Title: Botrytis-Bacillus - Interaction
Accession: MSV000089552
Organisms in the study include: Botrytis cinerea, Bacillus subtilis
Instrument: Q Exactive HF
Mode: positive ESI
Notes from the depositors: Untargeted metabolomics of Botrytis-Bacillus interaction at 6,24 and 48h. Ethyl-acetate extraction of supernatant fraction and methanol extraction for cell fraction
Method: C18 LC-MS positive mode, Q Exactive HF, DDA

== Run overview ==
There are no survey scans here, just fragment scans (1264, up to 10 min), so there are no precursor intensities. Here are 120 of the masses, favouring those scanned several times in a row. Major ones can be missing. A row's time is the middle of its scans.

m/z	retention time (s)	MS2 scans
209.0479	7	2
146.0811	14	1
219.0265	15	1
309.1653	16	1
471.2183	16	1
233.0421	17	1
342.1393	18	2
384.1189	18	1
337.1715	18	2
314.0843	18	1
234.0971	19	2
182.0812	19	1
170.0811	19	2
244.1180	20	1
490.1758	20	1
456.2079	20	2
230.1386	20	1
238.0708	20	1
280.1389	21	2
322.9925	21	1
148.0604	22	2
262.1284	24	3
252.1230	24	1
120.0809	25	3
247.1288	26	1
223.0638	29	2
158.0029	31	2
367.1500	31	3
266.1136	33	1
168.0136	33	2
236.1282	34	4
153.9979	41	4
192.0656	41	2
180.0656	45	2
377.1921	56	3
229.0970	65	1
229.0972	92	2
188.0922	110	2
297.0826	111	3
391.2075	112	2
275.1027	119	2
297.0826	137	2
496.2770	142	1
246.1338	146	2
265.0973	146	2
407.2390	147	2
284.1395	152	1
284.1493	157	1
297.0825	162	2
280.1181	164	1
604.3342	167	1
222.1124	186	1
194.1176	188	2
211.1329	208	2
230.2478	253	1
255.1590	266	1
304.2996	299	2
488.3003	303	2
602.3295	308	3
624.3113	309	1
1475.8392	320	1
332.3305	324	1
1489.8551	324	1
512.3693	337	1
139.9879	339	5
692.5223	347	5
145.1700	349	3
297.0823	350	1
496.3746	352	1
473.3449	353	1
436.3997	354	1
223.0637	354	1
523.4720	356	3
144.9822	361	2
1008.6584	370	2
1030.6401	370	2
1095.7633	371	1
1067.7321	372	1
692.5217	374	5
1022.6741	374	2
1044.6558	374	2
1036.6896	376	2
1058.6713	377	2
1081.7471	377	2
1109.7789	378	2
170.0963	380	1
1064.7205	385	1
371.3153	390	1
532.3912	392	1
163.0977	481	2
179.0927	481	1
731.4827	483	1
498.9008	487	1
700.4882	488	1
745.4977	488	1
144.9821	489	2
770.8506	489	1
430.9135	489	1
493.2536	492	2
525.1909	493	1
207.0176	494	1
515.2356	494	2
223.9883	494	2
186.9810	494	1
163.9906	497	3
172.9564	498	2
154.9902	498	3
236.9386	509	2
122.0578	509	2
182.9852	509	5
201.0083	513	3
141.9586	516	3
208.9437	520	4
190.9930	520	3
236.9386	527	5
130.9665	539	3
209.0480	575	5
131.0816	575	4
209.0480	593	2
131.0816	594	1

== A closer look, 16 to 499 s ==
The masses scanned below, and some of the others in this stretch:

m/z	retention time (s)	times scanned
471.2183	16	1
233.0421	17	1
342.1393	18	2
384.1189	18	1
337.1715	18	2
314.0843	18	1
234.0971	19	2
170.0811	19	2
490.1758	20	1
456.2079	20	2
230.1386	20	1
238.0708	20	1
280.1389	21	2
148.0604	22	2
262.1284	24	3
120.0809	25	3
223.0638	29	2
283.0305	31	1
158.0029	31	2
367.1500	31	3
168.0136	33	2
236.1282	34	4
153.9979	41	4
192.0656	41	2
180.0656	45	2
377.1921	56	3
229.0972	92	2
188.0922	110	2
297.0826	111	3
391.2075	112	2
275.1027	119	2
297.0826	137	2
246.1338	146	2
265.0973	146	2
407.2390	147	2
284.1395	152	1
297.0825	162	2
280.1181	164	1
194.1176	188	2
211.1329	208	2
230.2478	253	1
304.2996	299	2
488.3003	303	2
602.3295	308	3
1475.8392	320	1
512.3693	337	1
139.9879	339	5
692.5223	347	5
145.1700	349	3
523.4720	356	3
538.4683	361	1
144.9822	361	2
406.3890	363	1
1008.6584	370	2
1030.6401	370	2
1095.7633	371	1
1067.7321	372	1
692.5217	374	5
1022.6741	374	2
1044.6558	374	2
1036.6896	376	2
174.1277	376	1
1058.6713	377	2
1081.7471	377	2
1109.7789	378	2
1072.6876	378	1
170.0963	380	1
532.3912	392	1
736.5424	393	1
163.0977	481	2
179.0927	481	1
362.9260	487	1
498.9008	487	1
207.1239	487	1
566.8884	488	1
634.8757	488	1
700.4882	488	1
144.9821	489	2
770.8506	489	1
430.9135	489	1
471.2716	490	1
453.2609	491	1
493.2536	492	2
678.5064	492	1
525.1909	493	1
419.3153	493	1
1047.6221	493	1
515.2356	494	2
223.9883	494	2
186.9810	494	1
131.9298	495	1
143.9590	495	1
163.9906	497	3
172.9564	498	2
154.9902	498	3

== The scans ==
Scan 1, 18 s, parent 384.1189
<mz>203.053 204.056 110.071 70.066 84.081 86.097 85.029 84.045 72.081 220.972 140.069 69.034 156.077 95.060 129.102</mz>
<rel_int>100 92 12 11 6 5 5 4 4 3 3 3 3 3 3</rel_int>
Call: Losses from the precursor: C6H12O6 to 204.056. Fragments with one fitting formula: 110.071 C5H8N3+, 86.097 C5H12N+, 84.081 C5H10N+, 70.066 C4H8N+. Formula: undetermined. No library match.

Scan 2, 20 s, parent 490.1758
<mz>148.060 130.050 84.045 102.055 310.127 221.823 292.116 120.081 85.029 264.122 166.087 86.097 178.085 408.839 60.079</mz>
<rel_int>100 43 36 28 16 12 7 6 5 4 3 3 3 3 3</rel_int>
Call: Fragments with one fitting formula: 148.060 C5H10NO4+, 130.050 C5H8NO3+, 120.081 C8H10N+, 102.055 C4H8NO2+, 84.045 C4H6NO+. Formula: undetermined. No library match.

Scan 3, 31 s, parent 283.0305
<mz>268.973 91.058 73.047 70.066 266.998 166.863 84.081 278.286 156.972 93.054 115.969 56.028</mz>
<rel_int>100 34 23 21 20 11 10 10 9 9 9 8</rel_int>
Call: Fragments with one fitting formula: 93.054 C3H9O3+, 70.066 C4H8N+. Formula: undetermined. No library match.

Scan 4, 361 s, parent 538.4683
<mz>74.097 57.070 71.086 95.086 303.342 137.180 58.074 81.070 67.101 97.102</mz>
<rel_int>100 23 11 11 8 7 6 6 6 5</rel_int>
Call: Fragments with one fitting formula: 97.102 C7H13+, 95.086 C7H11+, 81.070 C6H9+, 71.086 C5H11+, 57.070 C4H9+. Formula: undetermined. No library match.

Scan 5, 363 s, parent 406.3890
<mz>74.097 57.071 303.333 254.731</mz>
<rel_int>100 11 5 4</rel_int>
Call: Ion formula probably C23H52NO4+. A better scan would help confirm this. Estimated probability 0.73.
Assigned peaks: 57.071 C4H9+; 74.097 C4H12N+

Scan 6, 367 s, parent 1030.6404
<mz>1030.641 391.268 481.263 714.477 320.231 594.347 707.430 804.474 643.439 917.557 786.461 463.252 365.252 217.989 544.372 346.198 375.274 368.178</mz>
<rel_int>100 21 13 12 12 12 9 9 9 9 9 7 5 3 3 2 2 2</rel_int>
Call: Ion C51H89N7NaO13+, likely [M+Na]+ of C51H89N7O13; structure open. Estimated probability 0.99.
Assigned peaks: 365.252 C14H33N6O5+; 368.178 C12H26N5O8+; 707.430 C32H64N2NaO13+; 917.557 C45H78N6NaO12+; 1030.641 C51H89N7NaO13+ (precursor)
Possible structures for C51H89N7O13 [M+Na]+ (probability): Surfactin A, CC(C)CCCCCCCC1CC(=O)NC(CCC(=O)O)C(=O)NC(CC(C)C)C(=O)NC(CC(C)C)C(=O)NC(C(C)C)C(=O)NC(CC(=O)O)C(=O)NC(CC(C)C)C(=O)NC(CC(C)C)C(=O)O1 0.17; CCC(C)C1NC(=O)C(CC(C)C)NC(=O)C(CC(=O)O)NC(=O)C(C(C)C)NC(=O)C(CC(C)C)NC(=O)C(CC(C)C)NC(=O)C(CCC(=O)O)NC(=O)CC(CCCCCCCC(C)C)OC1=O 0.08; CCC(C)CCCCCCC1CC(=O)NC(CCC(=O)O)C(=O)NC(CC(C)C)C(=O)NC(CC(C)C)C(=O)NC(C(C)C)C(=O)NC(CC(=O)O)C(=O)NC(CC(C)C)C(=O)NC(CC(C)C)C(=O)O1 0.08; CCC(C)CCCCCCC1CC(=O)NC(CCC(=O)O)C(=O)NC(CC(C)C)C(=O)NC(CC(C)C)C(=O)NC(C(C)C)C(=O)NC(CC(=O)O)C(=O)NC(CC(C)C)C(=O)NC(C(C)CC)C(=O)O1 0.06; Gageostatin C, CCC(C)CC(C)CCCC=CC(=O)NC(CCC(=O)O)C(=O)NC(CC(C)C)C(=O)NC(CC(C)C)C(=O)NC(C(=O)NC(CC(=O)O)C(=O)NC(CC(C)C)C(=O)NC(CC(C)C)C(=O)O)C(C)C 0.03; not listed 0.58

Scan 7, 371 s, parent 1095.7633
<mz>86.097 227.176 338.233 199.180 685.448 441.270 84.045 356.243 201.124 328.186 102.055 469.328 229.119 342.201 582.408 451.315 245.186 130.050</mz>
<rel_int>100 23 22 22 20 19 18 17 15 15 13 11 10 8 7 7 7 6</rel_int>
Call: Ion formula probably C56H103N8O13+. Estimated probability 0.69.
Assigned peaks: 84.045 C4H6NO+; 86.097 C5H12N+; 102.055 C4H8NO2+; 130.050 C5H8NO3+; 199.180 C11H23N2O+; 201.124 C9H17N2O3+; 227.176 C12H23N2O2+; 229.119 C10H17N2O4+; 245.186 C12H25N2O3+; 328.186 C13H24N6O4+•; 338.233 C19H32NO4+

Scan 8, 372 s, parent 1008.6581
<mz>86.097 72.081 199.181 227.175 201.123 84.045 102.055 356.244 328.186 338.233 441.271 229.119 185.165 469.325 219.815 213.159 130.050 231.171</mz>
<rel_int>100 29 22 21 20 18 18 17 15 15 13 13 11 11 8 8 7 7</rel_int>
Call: Comes out with scan 6, and together they fit one molecule, C51H89N7O13, as [M+Na]+ there and [M+H]+ here. The ion is then C51H90N7O13+.
Assigned peaks: 72.081 C4H10N+; 84.045 C4H6NO+; 86.097 C5H12N+; 102.055 C4H8NO2+; 130.050 C5H8NO3+; 185.165 C10H21N2O+; 199.181 C11H23N2O+; 201.123 C9H17N2O3+; 213.159 C11H21N2O2+; 227.175 C12H23N2O2+; 229.119 C10H17N2O4+; 231.171 C11H23N2O3+; 328.186 C15H26N3O5+; 338.233 C19H32NO4+; 356.244 C19H34NO5+; 469.325 C20H45N4O8+
Possible structures for C51H89N7O13 [M+H]+ (probability): CC(C)CCCCCCCCC1CC(=O)NC(CCC(=O)O)C(=O)NC(CC(C)C)C(=O)NC(CC(C)C)C(=O)NC(C(C)C)C(=O)NC(CC(=O)O)C(=O)NC(CC(C)C)C(=O)NC(C(C)C)C(=O)O1 0.27; CCCCCCCCCCCC1CC(=O)NC(CCC(=O)O)C(=O)NC(CC(C)C)C(=O)NC(CC(C)C)C(=O)NC(C(C)C)C(=O)NC(CC(=O)O)C(=O)NC(CC(C)C)C(=O)NC(C(C)C)C(=O)O1 (in silico) 0.05; CCC(C)CCCCCCCC1CC(=O)NC(CCC(=O)O)C(=O)NC(CC(C)C)C(=O)NC(CC(C)C)C(=O)NC(C(C)C)C(=O)NC(CC(=O)O)C(=O)NC(CC(C)C)C(=O)NC(C(C)C)C(=O)O1 0.04; not listed 0.64

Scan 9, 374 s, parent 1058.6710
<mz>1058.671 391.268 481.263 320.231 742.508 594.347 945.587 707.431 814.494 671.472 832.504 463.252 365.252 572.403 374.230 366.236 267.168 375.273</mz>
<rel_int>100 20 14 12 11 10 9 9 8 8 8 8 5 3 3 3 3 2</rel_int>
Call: Ion C53H93N7NaO13+, likely [M+Na]+ of C53H93N7O13; structure open. Estimated probability 0.99.
Assigned peaks: 267.168 C12H24N2NaO3+; 375.273 C19H36N4NaO2+; 945.587 C47H82N6NaO12+; 1058.671 C53H93N7NaO13+ (precursor)

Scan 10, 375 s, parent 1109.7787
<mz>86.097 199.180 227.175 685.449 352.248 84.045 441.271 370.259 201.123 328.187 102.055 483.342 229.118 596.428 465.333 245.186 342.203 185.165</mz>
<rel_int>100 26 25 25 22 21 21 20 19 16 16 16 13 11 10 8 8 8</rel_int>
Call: Ion C57H105N8O13+, likely [M+NH4]+ of C57H101N7O13; structure open. Estimated probability 0.89.
Assigned peaks: 84.045 C4H6NO+; 86.097 C5H12N+; 102.055 C4H8NO2+; 185.165 C10H21N2O+; 199.180 C11H23N2O+; 201.123 C9H17N2O3+; 227.175 C12H23N2O2+; 229.118 C10H17N2O4+; 245.186 C12H25N2O3+; 328.187 C15H26N3O5+; 342.203 C16H28N3O5+; 352.248 C20H34NO4+; 370.259 C20H36NO5+; 465.333 C26H45N2O5+

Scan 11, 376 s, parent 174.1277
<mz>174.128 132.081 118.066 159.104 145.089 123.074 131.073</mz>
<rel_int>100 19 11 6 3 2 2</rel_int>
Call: [M+H]+ of C12H15N, probably 2,2,4-Trimethyl-1,2-dihydroquinoline, CC1=CC(C)(C)Nc2ccccc21. Estimated probability 0.84.
Assigned peaks: 118.066 C8H8N+ loss of C4H8; 131.073 C9H9N+•; 132.081 C9H10N+ loss of C3H6; 145.089 C10H11N+•; 159.104 C11H13N+•; 174.128 C12H16N+ (precursor)
Possible structures for C12H15N [M+H]+ (probability): 2,2,4-Trimethyl-1,2-dihydroquinoline, CC1=CC(C)(C)Nc2ccccc21 0.84; not listed 0.16

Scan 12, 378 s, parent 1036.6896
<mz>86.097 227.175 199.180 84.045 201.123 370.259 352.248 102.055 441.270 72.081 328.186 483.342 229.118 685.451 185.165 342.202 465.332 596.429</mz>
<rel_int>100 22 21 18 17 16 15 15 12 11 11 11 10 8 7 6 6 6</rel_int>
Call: Appears at about the same time as scan 9, and the two masses fit one molecule, C53H93N7O13, as [M+Na]+ there and [M+H]+ here. The ion is then C53H94N7O13+.
Assigned peaks: 72.081 C4H10N+; 84.045 C4H6NO+; 86.097 C5H12N+; 102.055 C4H8NO2+; 185.165 C10H21N2O+; 199.180 C11H23N2O+; 201.123 C9H17N2O3+; 227.175 C12H23N2O2+; 229.118 C10H17N2O4+; 342.202 C16H28N3O5+; 352.248 C20H34NO4+; 370.259 C20H36NO5+; 465.332 C26H45N2O5+

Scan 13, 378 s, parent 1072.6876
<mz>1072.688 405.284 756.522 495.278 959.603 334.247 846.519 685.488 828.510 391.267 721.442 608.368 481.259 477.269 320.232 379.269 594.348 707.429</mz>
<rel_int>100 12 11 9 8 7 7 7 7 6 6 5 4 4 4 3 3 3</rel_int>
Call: [M+Na]+ of C54H95N7O13; a weak lead is CC(C)CCCCCCCCCCC1CC(O)=NC(CCC(=O)O)C(O)=NC(CC(C)C)C(O)=NC(CC(C)C)C(O)=NC(CC(C)C)C(O)=NC(CC(=O)O)C(O)=NC(CC(C)C)C(O)=NC(C(C)C)C(=O)O1 or something close to it. Estimated probability 0.51.
Assigned peaks: 334.247 C17H33N3NaO2+; 959.603 C48H84N6NaO12+; 1072.688 C54H95N7NaO13+ (precursor)

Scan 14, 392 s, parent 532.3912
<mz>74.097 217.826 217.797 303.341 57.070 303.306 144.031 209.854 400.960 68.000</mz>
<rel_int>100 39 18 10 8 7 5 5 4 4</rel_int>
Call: Ion formula C32H55NO3P+; adduct and structure open. Estimated probability 0.90. Class: Benzene and substituted derivatives. A better scan would help confirm this.
Assigned peaks: 57.070 C4H9+; 303.306 C22H39+

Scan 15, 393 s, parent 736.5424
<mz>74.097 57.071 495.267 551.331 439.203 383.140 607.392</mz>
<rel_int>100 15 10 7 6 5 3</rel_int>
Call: Ion formula probably C51H71NNaO+. A better scan would help confirm this. Estimated probability 0.85.
Assigned peaks: 57.071 C4H9+; 74.097 C4H12N+; 383.140 C27H20NaO+; 439.203 C31H28NaO+; 495.267 C35H36NaO+

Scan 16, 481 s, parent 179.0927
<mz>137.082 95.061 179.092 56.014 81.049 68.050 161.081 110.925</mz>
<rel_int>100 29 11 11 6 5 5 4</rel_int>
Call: Ion C8H11N4O+, likely [M+H]+ of C8H10N4O; structure open. Estimated probability 0.90.
Assigned peaks: 56.014 C2H2NO+; 68.050 C4H6N+; 95.061 C5H7N2+ loss of C3H4N2O; 137.082 C6H9N4+ loss of C2H2O; 179.092 C8H11N4O+ (precursor)

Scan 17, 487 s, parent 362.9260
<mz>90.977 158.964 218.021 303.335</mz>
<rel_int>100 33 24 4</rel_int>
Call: Likely salt cluster ion. Estimated probability 0.65.

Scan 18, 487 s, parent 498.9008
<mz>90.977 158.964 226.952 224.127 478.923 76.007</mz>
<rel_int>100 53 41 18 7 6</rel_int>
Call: Likely salt cluster ion. Estimated probability 0.96.

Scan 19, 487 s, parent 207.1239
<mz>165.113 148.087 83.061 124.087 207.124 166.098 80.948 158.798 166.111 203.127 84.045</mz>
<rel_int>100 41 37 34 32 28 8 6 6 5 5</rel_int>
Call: Ion C10H15N4O+, likely [M+H]+ of C10H14N4O; structure open. Estimated probability 0.81.
Assigned peaks: 83.061 C4H7N2+; 84.045 C4H6NO+; 124.087 C6H10N3+ loss of C4H5NO; 148.087 C8H10N3+ loss of C2H5NO; 165.113 C8H13N4+ loss of C2H2O; 166.098 C8H12N3O+ loss of C2H3N; 207.124 C10H15N4O+ (precursor)

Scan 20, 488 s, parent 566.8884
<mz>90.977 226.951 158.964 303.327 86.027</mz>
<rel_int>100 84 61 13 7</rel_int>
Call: Likely salt cluster ion. Estimated probability 0.80.

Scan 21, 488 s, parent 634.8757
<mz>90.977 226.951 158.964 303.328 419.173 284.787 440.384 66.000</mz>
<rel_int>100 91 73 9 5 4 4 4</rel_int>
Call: Likely salt cluster ion. Estimated probability 0.80.

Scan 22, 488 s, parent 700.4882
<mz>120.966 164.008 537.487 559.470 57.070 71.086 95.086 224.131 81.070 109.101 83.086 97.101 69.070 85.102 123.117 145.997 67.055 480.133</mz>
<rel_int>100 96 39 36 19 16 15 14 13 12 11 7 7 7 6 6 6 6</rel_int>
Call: Ion formula C36H72NNaO8P+; adduct and structure open. Estimated probability 0.99. Class: Glycerophospholipids.
Assigned peaks: 57.070 C4H9+; 67.055 C5H7+; 69.070 C5H9+; 71.086 C5H11+; 81.070 C6H9+; 83.086 C6H11+; 85.102 C6H13+; 95.086 C7H11+; 97.101 C7H13+; 109.101 C8H13+; 123.117 C9H15+; 145.997 C2H6NNaO3P+; 164.008 C2H8NNaO4P+; 559.470 C34H64NaO4+

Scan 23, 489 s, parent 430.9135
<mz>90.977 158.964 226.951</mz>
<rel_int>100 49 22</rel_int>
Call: Likely salt cluster ion. Estimated probability 0.84.

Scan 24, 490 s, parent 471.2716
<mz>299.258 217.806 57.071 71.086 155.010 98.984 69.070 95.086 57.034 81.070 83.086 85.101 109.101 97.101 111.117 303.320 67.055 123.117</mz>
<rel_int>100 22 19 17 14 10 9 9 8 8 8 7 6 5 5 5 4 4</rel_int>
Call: Lipid LPG 15:0 (C21H43O9P, [M+H]+); chains and positions are not fixed. Estimated probability 0.93.
Assigned peaks: 57.034 C3H5O+; 57.071 C4H9+; 67.055 C5H7+; 69.070 C5H9+; 71.086 C5H11+; 81.070 C6H9+; 83.086 C6H11+; 85.101 C6H13+; 95.086 C7H11+; 97.101 C7H13+; 98.984 H4O4P+; 109.101 C8H13+; 111.117 C8H15+; 155.010 C3H8O5P+; 299.258 C18H35O3+

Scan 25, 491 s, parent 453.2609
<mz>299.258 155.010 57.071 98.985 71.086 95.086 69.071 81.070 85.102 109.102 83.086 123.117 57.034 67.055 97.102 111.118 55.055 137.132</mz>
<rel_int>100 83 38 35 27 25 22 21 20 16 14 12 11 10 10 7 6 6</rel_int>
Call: Appears at about the same time as scan 24, and the two masses fit one molecule, C21H43O9P, as [M+H]+ there and [M+H-H2O]+ here. So this ion is probably C21H42O8P+.
Assigned peaks: 55.055 C4H7+; 57.034 C3H5O+; 57.071 C4H9+; 67.055 C5H7+; 69.071 C5H9+; 71.086 C5H11+; 81.070 C6H9+; 83.086 C6H11+; 85.102 C6H13+; 95.086 C7H11+; 97.102 C7H13+; 98.985 H4O4P+; 109.102 C8H13+; 111.118 C8H15+; 123.117 C9H15+; 137.132 C10H17+; 155.010 C3H8O5P+; 299.258 C18H35O3+

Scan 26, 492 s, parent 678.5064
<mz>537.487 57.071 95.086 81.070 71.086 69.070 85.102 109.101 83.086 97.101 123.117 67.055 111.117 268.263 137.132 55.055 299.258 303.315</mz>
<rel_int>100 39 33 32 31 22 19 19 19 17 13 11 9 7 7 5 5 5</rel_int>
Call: phosphatidylethanolamine; PE 31:0; C36H72NO8P; [M+H]+. Sum composition; the individual chains are not resolved.
Assigned peaks: 55.055 C4H7+; 57.071 C4H9+; 67.055 C5H7+; 69.070 C5H9+; 71.086 C5H11+; 81.070 C6H9+; 83.086 C6H11+; 85.102 C6H13+; 95.086 C7H11+; 97.101 C7H13+; 109.101 C8H13+; 111.117 C8H15+; 123.117 C9H15+; 299.258 C18H35O3+; 537.487 C34H65O4+

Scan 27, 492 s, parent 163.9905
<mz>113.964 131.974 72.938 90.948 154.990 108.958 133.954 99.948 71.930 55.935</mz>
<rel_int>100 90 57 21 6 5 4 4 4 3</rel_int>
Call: Likely inorganic or metal-containing ion. Estimated probability 0.80.

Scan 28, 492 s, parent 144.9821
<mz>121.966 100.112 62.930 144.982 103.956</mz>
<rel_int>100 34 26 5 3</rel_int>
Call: Likely inorganic or metal-containing ion. Estimated probability 0.80.

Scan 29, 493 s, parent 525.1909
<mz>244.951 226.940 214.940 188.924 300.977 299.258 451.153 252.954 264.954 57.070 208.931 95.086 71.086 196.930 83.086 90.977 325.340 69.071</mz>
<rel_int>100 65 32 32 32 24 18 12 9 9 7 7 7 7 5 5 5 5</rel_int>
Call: Fragments with one fitting formula: 95.086 C7H11+, 83.086 C6H11+, 71.086 C5H11+, 57.070 C4H9+. Formula: undetermined. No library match.

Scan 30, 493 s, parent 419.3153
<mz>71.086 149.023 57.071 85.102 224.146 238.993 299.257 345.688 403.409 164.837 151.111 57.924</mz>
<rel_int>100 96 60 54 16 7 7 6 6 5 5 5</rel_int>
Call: Ion C26H43O4+, likely [M+H]+ of C26H42O4; structure open. Estimated probability 0.96.
Assigned peaks: 57.071 C4H9+; 71.086 C5H11+; 85.102 C6H13+; 149.023 C8H5O3+

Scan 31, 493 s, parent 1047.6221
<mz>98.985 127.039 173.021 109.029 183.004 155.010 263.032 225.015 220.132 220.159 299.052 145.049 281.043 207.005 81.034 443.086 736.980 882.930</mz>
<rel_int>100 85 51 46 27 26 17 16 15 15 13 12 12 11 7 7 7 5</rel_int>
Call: Ion formula probably C50H96O20P+. Estimated probability 0.70.
Assigned peaks: 81.034 C5H5O+; 98.985 H4O4P+; 109.029 C6H5O2+; 127.039 C6H7O3+; 145.049 C6H9O4+; 155.010 C3H8O5P+; 173.021 C3H10O6P+; 207.005 C6H8O6P+; 225.015 C6H10O7P+; 263.032 C9H12O7P+; 281.043 C9H14O8P+; 299.052 C9H16O9P+
Possible structures for C50H95O20P [M+H]+ (probability): CCCCCCCCCCCCCCCC(=O)OCC(COC1OC(COC2OC(COP(=O)(O)OCC(O)CO)C(O)C(O)C2O)C(O)C(O)C1O)OC(=O)CCCCCCCCCCCCCCC 0.12; not listed 0.88

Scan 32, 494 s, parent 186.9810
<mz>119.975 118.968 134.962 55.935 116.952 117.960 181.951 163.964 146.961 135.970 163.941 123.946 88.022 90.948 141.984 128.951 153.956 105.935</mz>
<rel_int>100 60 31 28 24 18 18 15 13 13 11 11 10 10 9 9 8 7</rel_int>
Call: Likely inorganic or metal-containing ion. Estimated probability 0.80.

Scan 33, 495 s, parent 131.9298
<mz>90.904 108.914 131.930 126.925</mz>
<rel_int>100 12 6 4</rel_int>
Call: Likely inorganic or metal-containing ion. Estimated probability 0.80.

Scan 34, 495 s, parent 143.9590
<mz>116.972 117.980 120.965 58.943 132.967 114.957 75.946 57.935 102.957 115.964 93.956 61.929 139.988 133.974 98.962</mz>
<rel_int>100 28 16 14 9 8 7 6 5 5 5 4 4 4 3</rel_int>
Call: Likely inorganic or metal-containing ion. Estimated probability 0.80.

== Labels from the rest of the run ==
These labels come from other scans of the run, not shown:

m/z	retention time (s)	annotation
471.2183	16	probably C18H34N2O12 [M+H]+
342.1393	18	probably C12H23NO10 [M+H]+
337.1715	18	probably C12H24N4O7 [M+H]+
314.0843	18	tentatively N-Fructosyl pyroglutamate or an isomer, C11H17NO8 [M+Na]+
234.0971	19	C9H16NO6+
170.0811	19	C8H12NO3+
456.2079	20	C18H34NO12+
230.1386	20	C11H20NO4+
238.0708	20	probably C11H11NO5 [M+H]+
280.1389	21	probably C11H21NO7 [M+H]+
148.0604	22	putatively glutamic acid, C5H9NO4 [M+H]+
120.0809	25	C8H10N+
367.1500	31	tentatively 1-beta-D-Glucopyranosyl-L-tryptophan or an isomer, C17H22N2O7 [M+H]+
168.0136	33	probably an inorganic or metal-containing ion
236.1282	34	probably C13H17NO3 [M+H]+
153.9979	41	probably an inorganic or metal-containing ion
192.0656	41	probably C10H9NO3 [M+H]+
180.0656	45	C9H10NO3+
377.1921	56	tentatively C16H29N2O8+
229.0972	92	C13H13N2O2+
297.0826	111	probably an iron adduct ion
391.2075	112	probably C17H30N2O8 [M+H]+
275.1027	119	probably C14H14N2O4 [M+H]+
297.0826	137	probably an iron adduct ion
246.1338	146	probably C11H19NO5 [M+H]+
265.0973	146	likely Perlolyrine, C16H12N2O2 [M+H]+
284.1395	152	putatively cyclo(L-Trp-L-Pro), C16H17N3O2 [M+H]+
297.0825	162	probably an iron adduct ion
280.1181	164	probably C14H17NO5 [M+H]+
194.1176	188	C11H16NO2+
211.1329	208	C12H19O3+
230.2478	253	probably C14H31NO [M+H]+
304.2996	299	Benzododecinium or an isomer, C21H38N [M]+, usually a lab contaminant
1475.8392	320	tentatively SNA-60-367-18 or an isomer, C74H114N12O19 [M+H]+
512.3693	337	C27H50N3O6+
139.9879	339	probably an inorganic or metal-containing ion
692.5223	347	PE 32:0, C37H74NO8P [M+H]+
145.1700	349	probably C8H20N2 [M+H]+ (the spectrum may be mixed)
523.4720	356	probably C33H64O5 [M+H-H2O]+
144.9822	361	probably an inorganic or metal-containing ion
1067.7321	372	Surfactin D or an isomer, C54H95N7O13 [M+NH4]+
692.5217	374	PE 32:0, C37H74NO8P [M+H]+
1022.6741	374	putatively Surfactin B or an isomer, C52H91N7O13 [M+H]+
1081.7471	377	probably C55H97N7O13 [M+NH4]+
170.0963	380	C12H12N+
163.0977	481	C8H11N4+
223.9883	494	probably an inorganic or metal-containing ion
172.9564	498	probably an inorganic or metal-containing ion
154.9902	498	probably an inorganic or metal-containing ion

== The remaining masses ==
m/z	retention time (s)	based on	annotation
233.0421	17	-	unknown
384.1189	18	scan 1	unknown
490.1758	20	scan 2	unknown
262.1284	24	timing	probably [M+H-H2O]+ of the molecule that gives 280.1389 (C11H21NO7)
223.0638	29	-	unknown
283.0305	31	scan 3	unknown
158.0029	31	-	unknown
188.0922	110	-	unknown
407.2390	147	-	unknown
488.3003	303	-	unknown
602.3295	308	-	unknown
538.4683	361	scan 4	unknown
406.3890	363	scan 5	tentatively C23H52NO4+
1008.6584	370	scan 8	probably C51H89N7O13 [M+H]+
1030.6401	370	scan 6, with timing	probably [M+Na]+ of the molecule that gives 1008.6584 (C51H89N7O13)
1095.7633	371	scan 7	tentatively C56H103N8O13+
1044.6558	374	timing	probably [M+Na]+ of the molecule that gives 1022.6741 (putatively Surfactin B or an isomer)
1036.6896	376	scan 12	probably C53H93N7O13 [M+H]+
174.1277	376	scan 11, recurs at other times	likely 2,2,4-Trimethyl-1,2-dihydroquinoline, C12H15N [M+H]+, usually a lab contaminant (perhaps background, or a peak's tail)
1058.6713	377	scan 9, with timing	probably [M+Na]+ of the molecule that gives 1036.6896 (C53H93N7O13)
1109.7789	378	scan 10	probably C57H101N7O13 [M+NH4]+
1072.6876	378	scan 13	tentatively CC(C)CCCCCCCCCCC1CC(O)=NC(CCC(=O)O)C(O)=NC(CC(C)C)C(O)=NC(CC(C)C)C(O)=NC(CC(C)C)C(O)=NC(CC(=O)O)C(O)=NC(CC(C)C)C(O)=NC(C(C)C)C(=O)O1 or an isomer, C54H95N7O13 [M+Na]+
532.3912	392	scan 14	probably C32H55NO3P+
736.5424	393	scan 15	tentatively C51H71NNaO+
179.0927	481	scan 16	probably C8H10N4O [M+H]+
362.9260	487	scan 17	probably a salt cluster ion
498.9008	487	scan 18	probably a salt cluster ion
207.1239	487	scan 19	probably C10H14N4O [M+H]+
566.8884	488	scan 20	probably a salt cluster ion
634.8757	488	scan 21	probably a salt cluster ion
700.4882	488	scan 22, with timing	probably [M+Na]+ of the molecule that gives 678.5064 (PE 31:0)
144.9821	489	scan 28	probably an inorganic or metal-containing ion
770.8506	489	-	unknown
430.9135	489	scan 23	probably a salt cluster ion
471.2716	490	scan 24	LPG 15:0, C21H43O9P [M+H]+
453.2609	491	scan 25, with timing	probably [M+H-H2O]+ of the molecule that gives 471.2716 (LPG 15:0)
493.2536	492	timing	probably [M+Na]+ of the molecule that gives 471.2716 (LPG 15:0)
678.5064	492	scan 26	PE 31:0, C36H72NO8P [M+H]+
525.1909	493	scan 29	unknown
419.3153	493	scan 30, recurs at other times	probably C26H42O4 [M+H]+ (perhaps background, or a peak's tail)
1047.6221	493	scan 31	tentatively C50H96O20P+
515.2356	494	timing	probably [M+2Na-H]+ of the molecule that gives 471.2716 (LPG 15:0)
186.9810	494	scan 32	probably an inorganic or metal-containing ion
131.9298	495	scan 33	probably an inorganic or metal-containing ion
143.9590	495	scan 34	probably an inorganic or metal-containing ion
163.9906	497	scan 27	probably an inorganic or metal-containing ion

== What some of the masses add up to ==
- At 21 s, 2 masses probably come from one molecule, C11H21NO7: 280.1389 [M+H]+ and 262.1284 [M+H-H2O]+.
- At 370 s, 2 masses probably come from one molecule, C51H89N7O13: 1008.6584 [M+H]+ and 1030.6401 [M+Na]+.
- At 374 s, 2 masses probably come from one molecule, putatively Surfactin B or an isomer (C52H91N7O13): 1022.6741 [M+H]+ and 1044.6558 [M+Na]+.
- At 376 s, 2 masses probably come from one molecule, C53H93N7O13: 1036.6896 [M+H]+ and 1058.6713 [M+Na]+.
- At 490 s, 4 masses probably come from one molecule, LPG 15:0 (C21H43O9P): 471.2716 [M+H]+, 493.2536 [M+Na]+, 453.2609 [M+H-H2O]+ and 515.2356 [M+2Na-H]+.
- At 492 s, 2 masses probably come from one molecule, PE 31:0 (C36H72NO8P): 678.5064 [M+H]+ and 700.4882 [M+Na]+.